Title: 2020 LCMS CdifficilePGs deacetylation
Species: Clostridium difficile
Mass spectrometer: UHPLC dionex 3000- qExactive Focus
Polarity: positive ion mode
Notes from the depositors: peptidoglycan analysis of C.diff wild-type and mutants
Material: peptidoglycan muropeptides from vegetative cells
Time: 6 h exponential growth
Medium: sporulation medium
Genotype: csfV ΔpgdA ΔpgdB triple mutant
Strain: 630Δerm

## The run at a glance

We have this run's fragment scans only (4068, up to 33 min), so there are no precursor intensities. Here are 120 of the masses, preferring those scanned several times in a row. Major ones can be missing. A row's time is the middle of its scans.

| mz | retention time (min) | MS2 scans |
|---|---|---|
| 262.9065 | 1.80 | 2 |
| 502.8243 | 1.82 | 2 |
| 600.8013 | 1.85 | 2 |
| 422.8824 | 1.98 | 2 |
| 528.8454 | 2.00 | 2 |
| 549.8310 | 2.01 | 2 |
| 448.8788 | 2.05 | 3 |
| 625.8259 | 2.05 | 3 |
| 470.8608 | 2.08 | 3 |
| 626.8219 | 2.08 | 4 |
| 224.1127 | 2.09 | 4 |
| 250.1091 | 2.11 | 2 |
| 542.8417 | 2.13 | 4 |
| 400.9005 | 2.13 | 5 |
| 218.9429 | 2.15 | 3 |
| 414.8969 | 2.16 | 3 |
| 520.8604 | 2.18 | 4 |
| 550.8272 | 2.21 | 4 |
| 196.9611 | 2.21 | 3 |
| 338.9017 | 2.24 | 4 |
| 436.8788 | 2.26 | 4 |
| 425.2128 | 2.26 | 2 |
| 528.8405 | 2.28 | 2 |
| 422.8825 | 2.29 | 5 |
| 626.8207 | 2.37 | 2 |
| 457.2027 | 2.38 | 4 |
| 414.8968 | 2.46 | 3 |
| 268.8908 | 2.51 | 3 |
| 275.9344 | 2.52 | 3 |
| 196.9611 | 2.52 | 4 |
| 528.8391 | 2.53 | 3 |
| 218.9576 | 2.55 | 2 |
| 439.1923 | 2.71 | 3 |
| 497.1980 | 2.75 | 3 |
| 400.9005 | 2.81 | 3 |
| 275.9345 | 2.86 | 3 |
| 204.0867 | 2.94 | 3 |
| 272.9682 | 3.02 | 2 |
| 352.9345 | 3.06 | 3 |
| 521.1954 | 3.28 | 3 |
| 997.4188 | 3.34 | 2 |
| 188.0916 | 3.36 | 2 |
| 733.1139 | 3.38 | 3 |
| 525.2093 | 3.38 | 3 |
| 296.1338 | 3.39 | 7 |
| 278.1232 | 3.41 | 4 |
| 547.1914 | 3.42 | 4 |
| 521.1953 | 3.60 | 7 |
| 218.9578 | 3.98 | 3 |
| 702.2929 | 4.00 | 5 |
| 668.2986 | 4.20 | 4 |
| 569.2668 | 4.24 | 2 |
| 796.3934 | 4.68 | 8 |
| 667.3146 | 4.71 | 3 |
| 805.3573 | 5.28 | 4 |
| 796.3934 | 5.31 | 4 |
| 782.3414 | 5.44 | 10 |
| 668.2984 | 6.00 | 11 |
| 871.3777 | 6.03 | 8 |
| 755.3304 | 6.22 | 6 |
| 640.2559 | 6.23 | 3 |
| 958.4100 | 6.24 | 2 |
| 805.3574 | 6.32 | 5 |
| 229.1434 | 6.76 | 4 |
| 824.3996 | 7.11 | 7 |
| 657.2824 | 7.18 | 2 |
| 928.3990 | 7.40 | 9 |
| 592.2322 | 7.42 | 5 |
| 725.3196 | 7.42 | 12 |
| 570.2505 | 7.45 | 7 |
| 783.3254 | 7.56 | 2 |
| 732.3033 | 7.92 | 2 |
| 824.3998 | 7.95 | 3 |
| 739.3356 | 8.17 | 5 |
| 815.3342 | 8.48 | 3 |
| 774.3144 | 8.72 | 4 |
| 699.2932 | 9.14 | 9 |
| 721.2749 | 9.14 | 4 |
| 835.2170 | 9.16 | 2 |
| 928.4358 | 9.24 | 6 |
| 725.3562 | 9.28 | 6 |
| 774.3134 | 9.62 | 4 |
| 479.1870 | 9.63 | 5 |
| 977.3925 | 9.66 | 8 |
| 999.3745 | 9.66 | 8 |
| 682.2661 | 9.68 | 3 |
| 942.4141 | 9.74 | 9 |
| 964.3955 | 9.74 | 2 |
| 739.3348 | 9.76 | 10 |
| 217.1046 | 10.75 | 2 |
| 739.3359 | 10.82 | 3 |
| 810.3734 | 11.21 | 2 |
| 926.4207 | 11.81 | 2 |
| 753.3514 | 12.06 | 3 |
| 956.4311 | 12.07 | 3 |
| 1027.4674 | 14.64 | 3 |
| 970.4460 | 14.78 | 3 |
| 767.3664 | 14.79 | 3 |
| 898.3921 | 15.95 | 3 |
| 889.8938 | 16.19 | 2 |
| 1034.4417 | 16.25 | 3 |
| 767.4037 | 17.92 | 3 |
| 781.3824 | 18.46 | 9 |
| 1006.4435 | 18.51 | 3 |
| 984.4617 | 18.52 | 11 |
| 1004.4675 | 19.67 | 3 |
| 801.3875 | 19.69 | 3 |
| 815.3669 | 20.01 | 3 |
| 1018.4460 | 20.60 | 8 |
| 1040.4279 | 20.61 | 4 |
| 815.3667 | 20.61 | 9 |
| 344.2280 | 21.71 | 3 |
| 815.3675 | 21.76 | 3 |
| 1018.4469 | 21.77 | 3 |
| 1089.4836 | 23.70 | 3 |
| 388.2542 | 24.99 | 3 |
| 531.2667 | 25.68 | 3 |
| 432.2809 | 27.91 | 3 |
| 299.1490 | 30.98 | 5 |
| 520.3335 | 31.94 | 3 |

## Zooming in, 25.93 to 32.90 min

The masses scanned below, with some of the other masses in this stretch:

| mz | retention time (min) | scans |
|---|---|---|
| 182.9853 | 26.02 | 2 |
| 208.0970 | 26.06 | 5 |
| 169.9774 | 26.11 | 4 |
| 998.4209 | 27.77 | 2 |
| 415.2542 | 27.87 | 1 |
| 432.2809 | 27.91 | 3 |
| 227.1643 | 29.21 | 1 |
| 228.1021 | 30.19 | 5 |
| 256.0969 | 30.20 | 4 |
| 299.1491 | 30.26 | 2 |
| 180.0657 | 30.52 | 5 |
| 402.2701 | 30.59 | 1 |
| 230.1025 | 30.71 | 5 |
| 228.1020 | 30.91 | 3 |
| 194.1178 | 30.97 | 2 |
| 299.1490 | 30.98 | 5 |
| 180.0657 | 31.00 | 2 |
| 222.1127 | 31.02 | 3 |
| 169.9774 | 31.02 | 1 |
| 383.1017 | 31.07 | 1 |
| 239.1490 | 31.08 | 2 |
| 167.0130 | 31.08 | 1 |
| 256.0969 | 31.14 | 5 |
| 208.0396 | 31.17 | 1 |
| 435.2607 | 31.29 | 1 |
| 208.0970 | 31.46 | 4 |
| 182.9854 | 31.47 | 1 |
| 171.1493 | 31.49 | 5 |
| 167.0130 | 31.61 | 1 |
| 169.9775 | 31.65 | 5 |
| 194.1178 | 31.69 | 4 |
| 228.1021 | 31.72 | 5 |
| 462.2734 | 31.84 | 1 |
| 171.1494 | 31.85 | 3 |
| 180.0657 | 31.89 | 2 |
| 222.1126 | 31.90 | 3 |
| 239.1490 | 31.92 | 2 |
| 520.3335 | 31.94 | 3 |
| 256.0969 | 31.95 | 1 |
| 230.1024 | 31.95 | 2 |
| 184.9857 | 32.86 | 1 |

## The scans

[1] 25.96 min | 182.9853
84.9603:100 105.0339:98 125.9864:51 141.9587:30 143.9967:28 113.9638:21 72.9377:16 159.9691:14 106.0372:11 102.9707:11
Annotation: No annotation.

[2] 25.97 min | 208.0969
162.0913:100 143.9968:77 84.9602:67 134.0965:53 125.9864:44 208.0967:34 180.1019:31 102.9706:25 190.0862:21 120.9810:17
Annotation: Likely formula C11H13NO3 ([M+H]+, ion C11H14NO3+).

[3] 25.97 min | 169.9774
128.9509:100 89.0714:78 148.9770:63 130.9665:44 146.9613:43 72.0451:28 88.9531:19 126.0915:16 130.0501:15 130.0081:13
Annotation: Unassigned.

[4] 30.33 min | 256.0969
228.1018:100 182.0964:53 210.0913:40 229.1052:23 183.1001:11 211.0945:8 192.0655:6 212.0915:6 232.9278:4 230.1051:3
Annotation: Tentative composition C15H14NO3+.
Fragment ions:
228.1018 C14H14NO2+
210.0913 C14H12NO+
192.0655 C10H10NO3+
182.0964 C13H12N+

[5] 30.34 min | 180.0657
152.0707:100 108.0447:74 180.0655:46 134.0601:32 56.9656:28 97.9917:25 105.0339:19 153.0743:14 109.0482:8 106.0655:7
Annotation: Likely formula C9H9NO3 ([M+H]+, ion C9H10NO3+).
Fragment ions:
180.0655 C9H10NO3+ (precursor)
152.0707 C8H10NO2+
134.0601 C8H8NO+
108.0447 C6H6NO+
106.0655 C7H8N+
105.0339 C7H5O+

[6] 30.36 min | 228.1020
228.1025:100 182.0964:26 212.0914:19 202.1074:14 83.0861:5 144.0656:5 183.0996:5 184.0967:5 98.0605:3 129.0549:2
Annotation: Likely formula C14H13NO2 ([M+H]+, ion C14H14NO2+).

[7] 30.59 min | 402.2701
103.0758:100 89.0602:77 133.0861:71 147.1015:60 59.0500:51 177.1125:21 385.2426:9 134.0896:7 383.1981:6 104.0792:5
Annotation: Fragments with one fitting formula: 147.1015 C7H15O3+, 133.0861 C6H13O3+, 103.0758 C5H11O2+, 89.0602 C4H9O2+.

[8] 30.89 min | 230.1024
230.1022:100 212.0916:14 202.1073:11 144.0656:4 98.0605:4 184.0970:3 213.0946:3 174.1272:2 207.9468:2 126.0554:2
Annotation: Tentative composition C10H16NO5+.
Fragment ions:
230.1022 C10H16NO5+ (precursor)
212.0916 C10H14NO4+
202.1073 C9H16NO4+
184.0970 C9H14NO3+
144.0656 C6H10NO3+
126.0554 C6H8NO2+
98.0605 C5H8NO+

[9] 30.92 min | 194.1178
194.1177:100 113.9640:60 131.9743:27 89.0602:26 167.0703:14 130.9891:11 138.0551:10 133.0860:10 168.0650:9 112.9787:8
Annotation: Tentative composition C11H16NO2+.

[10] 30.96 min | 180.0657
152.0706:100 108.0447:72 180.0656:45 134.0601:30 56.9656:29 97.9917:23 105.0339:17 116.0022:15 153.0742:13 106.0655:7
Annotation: Likely formula C9H9NO3 ([M+H]+, ion C9H10NO3+).
Fragment ions:
180.0656 C9H10NO3+ (precursor)
152.0706 C8H10NO2+
134.0601 C8H8NO+
108.0447 C6H6NO+
106.0655 C7H8N+
105.0339 C7H5O+

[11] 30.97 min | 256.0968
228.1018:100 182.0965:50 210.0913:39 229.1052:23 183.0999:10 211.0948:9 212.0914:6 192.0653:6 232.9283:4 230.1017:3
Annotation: Tentative composition C15H14NO3+.
Fragment ions:
228.1018 C14H14NO2+
210.0913 C14H12NO+
192.0653 C10H10NO3+
182.0965 C13H12N+

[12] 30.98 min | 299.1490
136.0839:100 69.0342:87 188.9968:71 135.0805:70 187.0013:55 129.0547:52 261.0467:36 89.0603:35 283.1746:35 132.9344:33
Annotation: Fragments with one fitting formula: 135.0805 C9H11O+, 129.0547 C6H9O3+, 89.0603 C4H9O2+, 69.0342 C4H5O+.

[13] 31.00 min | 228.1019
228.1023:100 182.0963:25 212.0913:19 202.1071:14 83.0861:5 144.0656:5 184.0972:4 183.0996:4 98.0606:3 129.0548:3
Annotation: Likely formula C14H13NO2 ([M+H]+, ion C14H14NO2+).

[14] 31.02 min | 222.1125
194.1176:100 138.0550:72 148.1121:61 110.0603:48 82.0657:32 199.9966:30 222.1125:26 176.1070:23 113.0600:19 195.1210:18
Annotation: Likely formula C12H15NO3 ([M+H]+, ion C12H16NO3+).
Fragment ions:
222.1125 C12H16NO3+ (precursor)
194.1176 C11H16NO2+
176.1070 C11H14NO+
148.1121 C10H14N+
138.0550 C7H8NO2+
113.0600 C6H9O2+
110.0603 C6H8NO+
82.0657 C5H8N+

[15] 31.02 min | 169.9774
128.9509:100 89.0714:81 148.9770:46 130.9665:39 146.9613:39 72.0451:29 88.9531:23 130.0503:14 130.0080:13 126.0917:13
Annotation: Unassigned.

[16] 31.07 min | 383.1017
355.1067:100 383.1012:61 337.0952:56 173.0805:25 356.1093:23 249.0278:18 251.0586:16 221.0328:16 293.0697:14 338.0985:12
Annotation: Ranked ion formulas (unconfirmed): C17H20ClN2O6+, score 0.13.

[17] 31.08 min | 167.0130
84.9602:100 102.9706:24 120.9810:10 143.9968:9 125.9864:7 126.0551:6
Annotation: Likely calcium adduct ion: CaC5H7N2O2+.

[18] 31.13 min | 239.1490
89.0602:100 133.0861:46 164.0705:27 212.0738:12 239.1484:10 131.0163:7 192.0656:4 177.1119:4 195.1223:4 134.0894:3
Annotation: Fragments with one fitting formula: 133.0861 C6H13O3+, 89.0602 C4H9O2+.

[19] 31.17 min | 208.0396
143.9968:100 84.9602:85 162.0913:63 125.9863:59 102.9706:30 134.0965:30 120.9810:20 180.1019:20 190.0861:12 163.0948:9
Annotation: Unassigned.

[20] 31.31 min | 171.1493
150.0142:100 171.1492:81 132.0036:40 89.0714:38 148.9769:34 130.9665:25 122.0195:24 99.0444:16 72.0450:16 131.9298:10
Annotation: Fragments with one fitting formula: 89.0714 C3H9N2O+, 72.0450 C3H6NO+.

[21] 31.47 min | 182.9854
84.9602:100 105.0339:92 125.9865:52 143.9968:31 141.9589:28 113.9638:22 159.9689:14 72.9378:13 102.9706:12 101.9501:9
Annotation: Not annotated.

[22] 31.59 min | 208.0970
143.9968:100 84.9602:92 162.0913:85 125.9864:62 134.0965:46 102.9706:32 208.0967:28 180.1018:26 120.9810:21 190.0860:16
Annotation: Likely formula C11H13NO3 ([M+H]+, ion C11H14NO3+). Some main peaks are unassigned, so the spectrum may be mixed.

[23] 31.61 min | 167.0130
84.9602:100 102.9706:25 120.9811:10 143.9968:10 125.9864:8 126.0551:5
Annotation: Likely calcium adduct ion: CaC5H7N2O2+.

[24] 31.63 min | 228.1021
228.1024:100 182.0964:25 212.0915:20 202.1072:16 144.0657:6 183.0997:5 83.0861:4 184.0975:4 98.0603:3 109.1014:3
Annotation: Likely formula C14H13NO2 ([M+H]+, ion C14H14NO2+).

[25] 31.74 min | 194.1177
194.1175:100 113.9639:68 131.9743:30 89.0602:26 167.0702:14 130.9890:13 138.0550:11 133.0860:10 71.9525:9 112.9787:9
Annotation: Tentative composition C11H16NO2+.

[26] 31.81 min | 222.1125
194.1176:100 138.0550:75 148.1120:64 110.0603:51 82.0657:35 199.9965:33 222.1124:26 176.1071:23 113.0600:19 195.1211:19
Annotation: Likely formula C12H15NO3 ([M+H]+, ion C12H16NO3+).
Fragment ions:
222.1124 C12H16NO3+ (precursor)
194.1176 C11H16NO2+
176.1071 C11H14NO+
148.1120 C10H14N+
138.0550 C7H8NO2+
113.0600 C6H9O2+
110.0603 C6H8NO+
82.0657 C5H8N+

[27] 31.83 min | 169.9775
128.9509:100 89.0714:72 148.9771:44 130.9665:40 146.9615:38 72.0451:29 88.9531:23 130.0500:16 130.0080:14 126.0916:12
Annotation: Unknown.

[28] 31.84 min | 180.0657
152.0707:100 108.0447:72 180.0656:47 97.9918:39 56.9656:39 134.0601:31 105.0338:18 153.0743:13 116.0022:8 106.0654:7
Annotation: Likely formula C9H9NO3 ([M+H]+, ion C9H10NO3+).
Fragment ions:
180.0656 C9H10NO3+ (precursor)
152.0707 C8H10NO2+
134.0601 C8H8NO+
108.0447 C6H6NO+
106.0654 C7H8N+
105.0338 C7H5O+

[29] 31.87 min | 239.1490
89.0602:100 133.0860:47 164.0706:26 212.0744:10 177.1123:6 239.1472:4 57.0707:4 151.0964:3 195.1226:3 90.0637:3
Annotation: Fragments with one fitting formula: 133.0860 C6H13O3+, 89.0602 C4H9O2+.

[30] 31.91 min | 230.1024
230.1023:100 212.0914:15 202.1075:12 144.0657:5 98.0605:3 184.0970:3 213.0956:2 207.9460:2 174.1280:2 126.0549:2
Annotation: Tentative composition C10H16NO5+.
Fragment ions:
230.1023 C10H16NO5+ (precursor)
212.0914 C10H14NO4+
202.1075 C9H16NO4+
184.0970 C9H14NO3+
144.0657 C6H10NO3+
126.0549 C6H8NO2+
98.0605 C5H8NO+

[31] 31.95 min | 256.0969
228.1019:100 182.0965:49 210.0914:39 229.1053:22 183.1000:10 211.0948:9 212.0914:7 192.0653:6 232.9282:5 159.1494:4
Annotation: Tentative composition C15H14NO3+.
Fragment ions:
228.1019 C14H14NO2+
210.0914 C14H12NO+
192.0653 C10H10NO3+
182.0965 C13H12N+

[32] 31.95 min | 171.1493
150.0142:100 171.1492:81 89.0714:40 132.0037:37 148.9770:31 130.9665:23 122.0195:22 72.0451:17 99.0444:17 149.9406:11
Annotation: Fragments with one fitting formula: 89.0714 C3H9N2O+, 72.0451 C3H6NO+.

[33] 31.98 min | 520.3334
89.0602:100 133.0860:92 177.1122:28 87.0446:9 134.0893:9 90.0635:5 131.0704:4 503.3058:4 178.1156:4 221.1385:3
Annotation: [M+NH4]+ of C22H46O12, probably undecaethylene glycol, OCCOCCOCCOCCOCCOCCOCCOCCOCCOCCOCCO.
Fragment ions:
177.1122 C8H17O4+ (piece *CCOCCOCCOCCO)
133.0860 C6H13O3+ (piece *CCOCCOCCO)
131.0704 C6H11O3+
89.0602 C4H9O2+ (piece *CCOCCO)
87.0446 C4H7O2+
Possible structures for C22H46O12 [M+NH4]+ (probability):
undecaethylene glycol, OCCOCCOCCOCCOCCOCCOCCOCCOCCOCCOCCO: 85%
not listed: 15%

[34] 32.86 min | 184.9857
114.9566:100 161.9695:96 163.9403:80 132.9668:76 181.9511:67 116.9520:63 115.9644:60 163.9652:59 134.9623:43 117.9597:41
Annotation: Reads as inorganic or metal-containing ion.

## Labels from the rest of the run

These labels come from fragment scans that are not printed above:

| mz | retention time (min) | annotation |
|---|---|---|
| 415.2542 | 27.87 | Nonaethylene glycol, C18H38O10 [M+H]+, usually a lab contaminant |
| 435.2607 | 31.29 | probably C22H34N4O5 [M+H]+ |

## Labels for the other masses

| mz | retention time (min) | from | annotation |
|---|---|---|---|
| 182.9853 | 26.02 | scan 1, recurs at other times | unknown (perhaps background, or a peak's tail) |
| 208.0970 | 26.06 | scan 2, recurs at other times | probably C11H13NO3 [M+H]+ (perhaps background, or a peak's tail) |
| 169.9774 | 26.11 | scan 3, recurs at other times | unknown (perhaps background, or a peak's tail) |
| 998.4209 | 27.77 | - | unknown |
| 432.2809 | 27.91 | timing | probably [M+NH4]+ of the molecule that gives 415.2542 (Nonaethylene glycol), usually a lab contaminant |
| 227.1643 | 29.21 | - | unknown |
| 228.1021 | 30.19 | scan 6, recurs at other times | probably C14H13NO2 [M+H]+ (perhaps background, or a peak's tail) |
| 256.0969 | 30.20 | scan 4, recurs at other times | tentatively C15H14NO3+ (perhaps background, or a peak's tail) |
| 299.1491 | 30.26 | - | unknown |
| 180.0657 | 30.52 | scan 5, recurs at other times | probably C9H9NO3 [M+H]+ (perhaps background, or a peak's tail) |
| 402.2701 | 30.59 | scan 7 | unknown |
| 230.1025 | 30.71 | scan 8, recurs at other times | tentatively C10H16NO5+ (perhaps background, or a peak's tail) |
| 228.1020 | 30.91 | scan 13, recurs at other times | probably C14H13NO2 [M+H]+ (perhaps background, or a peak's tail) |
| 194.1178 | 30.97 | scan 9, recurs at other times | tentatively C11H16NO2+ (perhaps background, or a peak's tail) |
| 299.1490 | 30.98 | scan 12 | unknown |
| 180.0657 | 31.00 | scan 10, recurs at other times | probably C9H9NO3 [M+H]+ (perhaps background, or a peak's tail) |
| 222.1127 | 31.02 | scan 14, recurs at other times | probably C12H15NO3 [M+H]+ (perhaps background, or a peak's tail) |
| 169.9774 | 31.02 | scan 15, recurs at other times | unknown (perhaps background, or a peak's tail) |
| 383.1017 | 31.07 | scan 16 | unknown |
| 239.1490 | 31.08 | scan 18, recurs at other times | unknown (perhaps background, or a peak's tail) |
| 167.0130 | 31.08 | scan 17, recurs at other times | probably a calcium adduct ion (perhaps background, or a peak's tail) |
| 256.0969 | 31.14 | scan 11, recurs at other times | tentatively C15H14NO3+ (perhaps background, or a peak's tail) |
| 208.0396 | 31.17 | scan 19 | unknown |
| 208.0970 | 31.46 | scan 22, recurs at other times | probably C11H13NO3 [M+H]+ (the spectrum may be mixed) (perhaps background, or a peak's tail) |
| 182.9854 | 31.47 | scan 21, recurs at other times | unknown (perhaps background, or a peak's tail) |
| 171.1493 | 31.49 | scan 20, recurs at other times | unknown (perhaps background, or a peak's tail) |
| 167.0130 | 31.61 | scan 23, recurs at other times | probably a calcium adduct ion (perhaps background, or a peak's tail) |
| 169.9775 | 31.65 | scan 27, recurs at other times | unknown (perhaps background, or a peak's tail) |
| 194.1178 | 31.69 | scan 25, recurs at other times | tentatively C11H16NO2+ (perhaps background, or a peak's tail) |
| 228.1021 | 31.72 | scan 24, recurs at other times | probably C14H13NO2 [M+H]+ (perhaps background, or a peak's tail) |
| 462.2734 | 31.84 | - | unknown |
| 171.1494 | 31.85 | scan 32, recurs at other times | unknown (perhaps background, or a peak's tail) |
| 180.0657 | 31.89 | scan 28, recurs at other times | probably C9H9NO3 [M+H]+ (perhaps background, or a peak's tail) |
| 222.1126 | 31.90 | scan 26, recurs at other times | probably C12H15NO3 [M+H]+ (perhaps background, or a peak's tail) |
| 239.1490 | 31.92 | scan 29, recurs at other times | unknown (perhaps background, or a peak's tail) |
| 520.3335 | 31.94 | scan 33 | likely undecaethylene glycol, C22H46O12 [M+NH4]+, usually a lab contaminant |
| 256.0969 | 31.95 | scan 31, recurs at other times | tentatively C15H14NO3+ (perhaps background, or a peak's tail) |
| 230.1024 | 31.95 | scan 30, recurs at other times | tentatively C10H16NO5+ (perhaps background, or a peak's tail) |
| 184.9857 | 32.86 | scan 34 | probably an inorganic or metal-containing ion |

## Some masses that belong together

- At 27.87 min, 2 masses probably come from one molecule, Nonaethylene glycol (C18H38O10), usually a lab contaminant: 415.2542 [M+H]+ and 432.2809 [M+NH4]+.